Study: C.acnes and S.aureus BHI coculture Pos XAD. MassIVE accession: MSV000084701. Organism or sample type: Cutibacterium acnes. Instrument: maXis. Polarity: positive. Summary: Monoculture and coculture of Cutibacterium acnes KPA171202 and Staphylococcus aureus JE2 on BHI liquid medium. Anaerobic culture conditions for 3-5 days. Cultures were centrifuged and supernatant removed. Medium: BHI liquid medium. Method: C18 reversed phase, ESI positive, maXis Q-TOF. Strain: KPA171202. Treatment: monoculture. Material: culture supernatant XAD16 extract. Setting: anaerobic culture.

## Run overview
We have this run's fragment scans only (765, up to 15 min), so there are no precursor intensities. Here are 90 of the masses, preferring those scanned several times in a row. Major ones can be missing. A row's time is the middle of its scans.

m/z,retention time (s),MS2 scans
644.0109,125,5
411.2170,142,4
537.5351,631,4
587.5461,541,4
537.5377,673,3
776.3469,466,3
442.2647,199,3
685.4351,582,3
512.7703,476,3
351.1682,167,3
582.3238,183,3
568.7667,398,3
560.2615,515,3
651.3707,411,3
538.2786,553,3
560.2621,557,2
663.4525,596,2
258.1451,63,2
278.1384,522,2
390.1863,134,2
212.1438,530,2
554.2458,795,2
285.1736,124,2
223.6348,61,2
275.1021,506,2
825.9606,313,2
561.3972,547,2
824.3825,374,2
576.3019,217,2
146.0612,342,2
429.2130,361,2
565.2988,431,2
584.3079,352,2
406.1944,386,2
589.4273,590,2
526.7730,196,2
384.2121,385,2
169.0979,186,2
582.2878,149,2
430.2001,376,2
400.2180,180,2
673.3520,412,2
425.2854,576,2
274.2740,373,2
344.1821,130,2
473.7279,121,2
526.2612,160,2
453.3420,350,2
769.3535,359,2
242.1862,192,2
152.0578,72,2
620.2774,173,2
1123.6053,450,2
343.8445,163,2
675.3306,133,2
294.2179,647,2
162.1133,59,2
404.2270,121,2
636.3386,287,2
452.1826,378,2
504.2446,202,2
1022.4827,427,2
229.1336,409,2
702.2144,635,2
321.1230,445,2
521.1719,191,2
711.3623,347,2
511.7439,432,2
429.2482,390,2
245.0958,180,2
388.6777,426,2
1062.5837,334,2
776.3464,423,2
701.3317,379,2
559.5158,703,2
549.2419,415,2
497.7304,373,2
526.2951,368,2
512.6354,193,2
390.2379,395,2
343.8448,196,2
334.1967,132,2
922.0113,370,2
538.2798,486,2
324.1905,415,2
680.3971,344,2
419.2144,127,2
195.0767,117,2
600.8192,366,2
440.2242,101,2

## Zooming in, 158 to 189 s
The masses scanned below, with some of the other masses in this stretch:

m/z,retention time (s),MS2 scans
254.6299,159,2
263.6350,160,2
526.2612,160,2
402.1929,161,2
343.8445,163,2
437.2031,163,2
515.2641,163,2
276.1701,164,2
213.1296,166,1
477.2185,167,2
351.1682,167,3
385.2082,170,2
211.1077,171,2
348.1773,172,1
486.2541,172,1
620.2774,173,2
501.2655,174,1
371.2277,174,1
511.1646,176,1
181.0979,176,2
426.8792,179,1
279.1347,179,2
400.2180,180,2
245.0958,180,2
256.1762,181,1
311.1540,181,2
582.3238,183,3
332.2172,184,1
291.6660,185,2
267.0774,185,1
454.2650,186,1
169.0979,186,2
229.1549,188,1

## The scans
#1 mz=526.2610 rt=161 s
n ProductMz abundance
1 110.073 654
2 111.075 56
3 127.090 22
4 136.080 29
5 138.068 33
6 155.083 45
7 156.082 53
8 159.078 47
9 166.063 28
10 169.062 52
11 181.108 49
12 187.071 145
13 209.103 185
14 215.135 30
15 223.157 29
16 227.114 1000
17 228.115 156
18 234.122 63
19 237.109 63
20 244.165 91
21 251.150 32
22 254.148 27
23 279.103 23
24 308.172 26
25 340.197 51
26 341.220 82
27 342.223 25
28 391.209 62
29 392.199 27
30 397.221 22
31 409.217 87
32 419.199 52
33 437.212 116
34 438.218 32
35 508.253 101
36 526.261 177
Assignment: Losses from the precursor: H2O to 508.253. Fragment formulas: 508.253 C22H34N7O7+, 187.071 C7H11N2O4+, 156.082 C11H10N+. [M+H]+ of C22H35N7O8; a weak lead is CC(C)CC(NC(=O)CNC(=O)C(N)CCC(=O)O)C(=O)NC(Cc1cnc[nH]1)C(=O)NC(C)C(=O)O or something close to it. Confidence 0.52. Class: Polypeptides.
Structure candidates for C22H35N7O8 [M+H]+, most likely first:
CC(C)CC(NC(=O)CNC(=O)C(N)CCC(=O)O)C(=O)NC(Cc1cnc[nH]1)C(=O)NC(C)C(=O)O: 0.24
CCC(C)C(NC(=O)CNC(=O)C(N)CCC(=O)O)C(=O)NC(Cc1cnc[nH]1)C(=O)NC(C)C(=O)O (in silico): 0.03
something else: 0.73

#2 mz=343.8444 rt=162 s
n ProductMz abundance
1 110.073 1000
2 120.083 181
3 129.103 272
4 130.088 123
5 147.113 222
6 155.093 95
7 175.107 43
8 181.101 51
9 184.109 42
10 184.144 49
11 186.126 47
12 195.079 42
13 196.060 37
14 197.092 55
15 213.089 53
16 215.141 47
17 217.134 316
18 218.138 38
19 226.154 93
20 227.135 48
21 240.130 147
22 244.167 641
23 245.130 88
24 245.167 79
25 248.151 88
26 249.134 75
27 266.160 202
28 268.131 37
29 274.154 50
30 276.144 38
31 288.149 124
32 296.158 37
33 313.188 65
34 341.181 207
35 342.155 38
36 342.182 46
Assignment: Small ions: 130.088 C6H12NO2+, 129.103 C6H13N2O+. No formula scored well. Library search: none.

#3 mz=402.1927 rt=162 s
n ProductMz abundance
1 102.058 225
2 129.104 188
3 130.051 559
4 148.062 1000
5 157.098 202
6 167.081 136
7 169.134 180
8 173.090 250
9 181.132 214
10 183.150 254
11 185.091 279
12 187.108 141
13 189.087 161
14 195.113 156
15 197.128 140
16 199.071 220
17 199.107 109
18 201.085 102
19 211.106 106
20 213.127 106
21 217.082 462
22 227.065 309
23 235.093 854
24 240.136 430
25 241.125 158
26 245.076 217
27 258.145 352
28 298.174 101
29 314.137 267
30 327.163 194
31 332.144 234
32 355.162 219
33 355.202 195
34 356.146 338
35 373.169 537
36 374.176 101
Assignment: Losses from the precursor: C2H5NO2 to 327.163. Small ions: 130.051 C5H8NO3+. No formula scored well. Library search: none.

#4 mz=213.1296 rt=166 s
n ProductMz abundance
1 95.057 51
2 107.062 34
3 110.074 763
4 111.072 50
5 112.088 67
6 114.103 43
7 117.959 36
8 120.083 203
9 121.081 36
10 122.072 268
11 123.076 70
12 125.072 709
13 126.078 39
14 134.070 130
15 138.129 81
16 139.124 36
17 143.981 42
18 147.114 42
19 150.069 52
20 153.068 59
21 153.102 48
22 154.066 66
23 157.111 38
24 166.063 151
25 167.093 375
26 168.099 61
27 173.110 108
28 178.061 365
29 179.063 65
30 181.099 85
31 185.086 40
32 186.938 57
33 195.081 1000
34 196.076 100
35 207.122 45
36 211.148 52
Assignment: Small ions: 138.129 C9H16N+. No formula scored well. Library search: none.

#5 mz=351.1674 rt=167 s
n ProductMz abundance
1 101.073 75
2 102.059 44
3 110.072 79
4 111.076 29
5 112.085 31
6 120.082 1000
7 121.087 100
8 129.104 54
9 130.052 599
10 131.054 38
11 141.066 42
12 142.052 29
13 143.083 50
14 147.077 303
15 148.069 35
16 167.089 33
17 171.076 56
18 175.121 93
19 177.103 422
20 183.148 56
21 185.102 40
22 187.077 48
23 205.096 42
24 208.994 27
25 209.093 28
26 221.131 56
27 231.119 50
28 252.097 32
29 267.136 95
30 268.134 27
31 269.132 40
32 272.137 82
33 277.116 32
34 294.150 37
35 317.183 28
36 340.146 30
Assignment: Fragment formulas: 177.103 C10H13N2O+, 147.077 C5H11N2O3+, 120.082 C8H10N+. [M+H]+ of C16H22N4O5; a weak lead is Gly-Phe-Gln, NCC(=O)NC(Cc1ccccc1)C(=O)NC(CCC(N)=O)C(=O)O or something close to it. Confidence 0.67.

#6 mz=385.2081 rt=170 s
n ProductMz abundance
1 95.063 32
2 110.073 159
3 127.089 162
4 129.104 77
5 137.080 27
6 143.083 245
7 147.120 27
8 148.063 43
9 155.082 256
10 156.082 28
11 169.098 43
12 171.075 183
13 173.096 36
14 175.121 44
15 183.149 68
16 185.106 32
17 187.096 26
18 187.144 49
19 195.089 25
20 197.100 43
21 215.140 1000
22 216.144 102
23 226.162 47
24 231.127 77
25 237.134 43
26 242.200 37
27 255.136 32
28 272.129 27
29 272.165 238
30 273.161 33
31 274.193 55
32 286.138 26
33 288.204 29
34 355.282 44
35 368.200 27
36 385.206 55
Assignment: Fragment formulas: 215.140 C10H19N2O3+, 155.082 C7H11N2O2+, 143.083 C6H11N2O2+. Tentative composition C17H29N4O6+. Confidence 0.56.

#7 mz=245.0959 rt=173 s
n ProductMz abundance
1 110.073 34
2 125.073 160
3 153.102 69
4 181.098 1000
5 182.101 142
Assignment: Fragment formulas: 181.098 C9H13N2O2+, 153.102 C8H13N2O+. [M+H]+ of C10H16N2O3S; a weak lead is Cyclo(L-Pro-OMet), C[S+]([O-])CCC1NC(=O)C2CCCN2C1=O or something close to it. Confidence 0.63.

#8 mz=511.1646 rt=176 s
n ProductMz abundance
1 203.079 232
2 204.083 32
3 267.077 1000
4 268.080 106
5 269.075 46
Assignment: Comes out with scan 7, and together they fit one molecule, C10H16N2O3S, as [M+H]+ there and [2M+Na]+ here. That would make the ion C20H32N4NaO6S2+.

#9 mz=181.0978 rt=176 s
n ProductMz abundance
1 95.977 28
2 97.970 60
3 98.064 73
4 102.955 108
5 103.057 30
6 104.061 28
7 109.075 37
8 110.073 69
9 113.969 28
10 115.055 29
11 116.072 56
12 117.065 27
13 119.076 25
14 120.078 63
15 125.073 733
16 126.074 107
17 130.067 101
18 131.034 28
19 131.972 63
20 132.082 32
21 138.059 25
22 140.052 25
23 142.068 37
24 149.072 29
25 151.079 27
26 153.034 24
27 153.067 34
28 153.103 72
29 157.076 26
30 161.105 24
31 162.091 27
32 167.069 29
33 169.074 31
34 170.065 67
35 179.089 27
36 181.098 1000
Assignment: Tentative composition C9H13N2O2+. This scan alone may not settle the call. Much of the strong signal is not assigned to this ion.

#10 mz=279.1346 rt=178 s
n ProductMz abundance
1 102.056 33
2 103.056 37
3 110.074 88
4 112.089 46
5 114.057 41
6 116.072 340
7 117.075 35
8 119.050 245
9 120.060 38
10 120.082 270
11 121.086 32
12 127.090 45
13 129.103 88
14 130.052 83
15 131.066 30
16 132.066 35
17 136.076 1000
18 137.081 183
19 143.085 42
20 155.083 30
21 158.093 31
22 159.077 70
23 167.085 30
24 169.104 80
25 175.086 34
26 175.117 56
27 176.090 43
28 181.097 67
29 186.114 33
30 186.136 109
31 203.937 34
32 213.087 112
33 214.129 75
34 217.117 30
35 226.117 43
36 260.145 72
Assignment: Assigned ions: 136.076 C8H10NO+, 119.050 C8H7O+, 116.072 C5H10NO2+. [M+H]+ of C14H18N2O4; a weak lead is tyrosyl-proline, NC(Cc1ccc(O)cc1)C(=O)N1CCCC1C(=O)O or something close to it. Confidence 0.52.

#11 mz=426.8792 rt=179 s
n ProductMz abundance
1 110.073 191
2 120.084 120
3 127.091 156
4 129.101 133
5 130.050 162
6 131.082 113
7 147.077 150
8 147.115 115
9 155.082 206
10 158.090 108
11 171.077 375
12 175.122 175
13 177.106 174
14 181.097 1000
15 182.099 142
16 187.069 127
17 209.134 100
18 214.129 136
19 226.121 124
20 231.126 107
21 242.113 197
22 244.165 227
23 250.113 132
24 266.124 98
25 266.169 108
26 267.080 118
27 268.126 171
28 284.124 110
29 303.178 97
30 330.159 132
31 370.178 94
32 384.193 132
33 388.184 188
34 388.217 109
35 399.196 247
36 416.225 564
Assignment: Small ions: 147.077 C5H11N2O3+, 131.082 C5H11N2O2+. No formula scored well. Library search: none.

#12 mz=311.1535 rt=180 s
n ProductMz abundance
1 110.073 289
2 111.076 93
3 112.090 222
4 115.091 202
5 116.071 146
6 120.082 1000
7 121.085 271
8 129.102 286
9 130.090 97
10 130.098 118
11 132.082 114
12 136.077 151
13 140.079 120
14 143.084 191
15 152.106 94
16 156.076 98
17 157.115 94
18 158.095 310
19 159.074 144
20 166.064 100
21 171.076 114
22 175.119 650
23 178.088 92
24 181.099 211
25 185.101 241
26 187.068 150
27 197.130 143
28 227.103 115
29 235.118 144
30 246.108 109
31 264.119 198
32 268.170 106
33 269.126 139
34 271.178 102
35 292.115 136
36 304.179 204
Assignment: Small ions: 136.077 C8H10NO+, 132.082 C9H10N+, 120.082 C8H10N+, 116.071 C5H10NO2+. No formula scored well. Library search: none.

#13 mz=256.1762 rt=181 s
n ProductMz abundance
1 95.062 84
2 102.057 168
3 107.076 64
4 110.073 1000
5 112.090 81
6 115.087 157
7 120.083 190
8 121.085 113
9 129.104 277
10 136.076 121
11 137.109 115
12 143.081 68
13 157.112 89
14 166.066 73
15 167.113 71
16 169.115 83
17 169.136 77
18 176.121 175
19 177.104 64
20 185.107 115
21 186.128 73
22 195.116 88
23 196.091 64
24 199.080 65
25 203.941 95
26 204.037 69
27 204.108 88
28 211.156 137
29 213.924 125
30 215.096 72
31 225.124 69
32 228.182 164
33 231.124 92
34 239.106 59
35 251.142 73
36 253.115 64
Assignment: Losses from the precursor: CO to 228.182, CH3NO to 211.156. Small ions: 115.087 C5H11N2O+. No formula scored well. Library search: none.

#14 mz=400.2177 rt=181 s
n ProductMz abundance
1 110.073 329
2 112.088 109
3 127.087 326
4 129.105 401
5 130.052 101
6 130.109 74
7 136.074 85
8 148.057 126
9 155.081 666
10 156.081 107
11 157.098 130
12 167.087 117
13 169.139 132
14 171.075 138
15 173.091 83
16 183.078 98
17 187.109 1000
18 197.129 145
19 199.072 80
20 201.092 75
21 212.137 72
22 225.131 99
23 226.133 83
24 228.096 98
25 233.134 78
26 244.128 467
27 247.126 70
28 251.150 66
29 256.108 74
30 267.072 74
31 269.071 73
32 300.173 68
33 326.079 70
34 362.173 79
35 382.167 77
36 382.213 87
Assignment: Assigned product ions: 187.109 C8H15N2O3+, 155.081 C7H11N2O2+. Likely formula C17H29N5O6 ([M+H]+, ion C17H30N5O6+). Confidence 0.82.

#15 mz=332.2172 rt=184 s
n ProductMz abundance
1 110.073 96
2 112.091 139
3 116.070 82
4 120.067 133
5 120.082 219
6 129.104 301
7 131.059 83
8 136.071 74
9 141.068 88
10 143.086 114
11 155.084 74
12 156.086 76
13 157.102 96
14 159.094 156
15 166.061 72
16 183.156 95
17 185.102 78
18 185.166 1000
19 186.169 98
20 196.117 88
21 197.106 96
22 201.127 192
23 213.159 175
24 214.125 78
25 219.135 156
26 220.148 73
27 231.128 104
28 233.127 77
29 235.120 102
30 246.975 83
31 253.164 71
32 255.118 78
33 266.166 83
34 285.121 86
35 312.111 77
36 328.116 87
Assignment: Assigned ions: 219.135 C9H19N2O4+, 185.166 C10H21N2O+, 157.102 C12H13+, 143.086 C11H11+, 120.082 C8H10N+, 120.067 C4H10NO3+. Tentative composition C15H30N3O5+. Confidence 0.59.

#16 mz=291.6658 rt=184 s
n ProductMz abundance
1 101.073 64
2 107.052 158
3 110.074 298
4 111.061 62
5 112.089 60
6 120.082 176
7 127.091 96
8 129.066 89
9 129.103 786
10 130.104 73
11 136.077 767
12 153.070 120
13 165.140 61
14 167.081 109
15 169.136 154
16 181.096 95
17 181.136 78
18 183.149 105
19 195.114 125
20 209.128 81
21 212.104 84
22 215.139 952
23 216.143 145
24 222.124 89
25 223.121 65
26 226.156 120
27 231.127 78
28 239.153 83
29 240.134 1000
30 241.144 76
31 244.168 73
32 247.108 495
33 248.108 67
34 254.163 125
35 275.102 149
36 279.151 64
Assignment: No formula scored well. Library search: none.

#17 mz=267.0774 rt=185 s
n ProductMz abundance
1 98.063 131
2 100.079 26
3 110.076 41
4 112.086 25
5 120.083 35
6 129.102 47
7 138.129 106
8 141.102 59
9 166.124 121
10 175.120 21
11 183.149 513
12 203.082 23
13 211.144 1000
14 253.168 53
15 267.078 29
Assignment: Tentative composition C10H16N2NaO3S+. This ion alone may not settle the call. Much of the strong signal is not assigned to this ion.

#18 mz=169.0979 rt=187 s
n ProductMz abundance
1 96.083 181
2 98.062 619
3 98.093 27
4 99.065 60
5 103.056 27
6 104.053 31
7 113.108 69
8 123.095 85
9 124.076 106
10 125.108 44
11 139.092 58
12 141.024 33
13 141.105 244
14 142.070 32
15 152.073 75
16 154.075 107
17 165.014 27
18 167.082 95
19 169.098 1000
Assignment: Losses from the precursor: NH3 to 152.073, CO to 141.105, CH3NO to 124.076. The ion is C8H13N2O2+. This scan alone may not settle the call.

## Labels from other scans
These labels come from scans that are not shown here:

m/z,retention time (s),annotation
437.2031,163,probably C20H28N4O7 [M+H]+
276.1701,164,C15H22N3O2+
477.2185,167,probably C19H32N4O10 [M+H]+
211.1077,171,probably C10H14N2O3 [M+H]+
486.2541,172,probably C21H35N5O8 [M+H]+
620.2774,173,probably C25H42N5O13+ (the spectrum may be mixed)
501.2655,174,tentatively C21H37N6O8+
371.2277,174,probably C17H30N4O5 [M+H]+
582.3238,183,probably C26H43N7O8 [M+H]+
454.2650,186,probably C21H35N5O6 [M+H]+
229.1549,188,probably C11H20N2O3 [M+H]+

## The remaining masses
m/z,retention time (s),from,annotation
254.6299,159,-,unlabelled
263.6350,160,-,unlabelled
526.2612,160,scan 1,"tentatively CC(C)CC(NC(=O)CNC(=O)C(N)CCC(=O)O)C(=O)NC(Cc1cnc[nH]1)C(=O)NC(C)C(=O)O or an isomer, C22H35N7O8 [M+H]+"
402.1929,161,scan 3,unlabelled
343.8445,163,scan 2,unlabelled
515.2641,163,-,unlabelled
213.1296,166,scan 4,unlabelled
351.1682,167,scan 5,"tentatively Gly-Phe-Gln or an isomer, C16H22N4O5 [M+H]+"
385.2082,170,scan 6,tentatively C17H29N4O6+
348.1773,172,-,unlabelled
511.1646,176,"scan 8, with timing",probably [2M+Na]+ of the molecule that gives 245.0958 (tentatively Cyclo(L-Pro-OMet) or an isomer)
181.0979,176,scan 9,tentatively C9H13N2O2+ (the spectrum may be mixed)
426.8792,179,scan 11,unlabelled
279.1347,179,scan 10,"tentatively tyrosyl-proline or an isomer, C14H18N2O4 [M+H]+"
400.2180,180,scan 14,probably C17H29N5O6 [M+H]+
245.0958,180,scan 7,"tentatively Cyclo(L-Pro-OMet) or an isomer, C10H16N2O3S [M+H]+"
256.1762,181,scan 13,unlabelled
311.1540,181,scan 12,unlabelled
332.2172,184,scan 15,tentatively C15H30N3O5+
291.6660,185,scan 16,unlabelled
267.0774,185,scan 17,tentatively C10H16N2NaO3S+ (the spectrum may be mixed)
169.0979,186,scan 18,probably C8H13N2O2+

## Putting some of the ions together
- At 180 s, 2 masses probably come from one molecule, tentatively Cyclo(L-Pro-OMet) or an isomer (C10H16N2O3S): 245.0958 [M+H]+ and 511.1646 [2M+Na]+.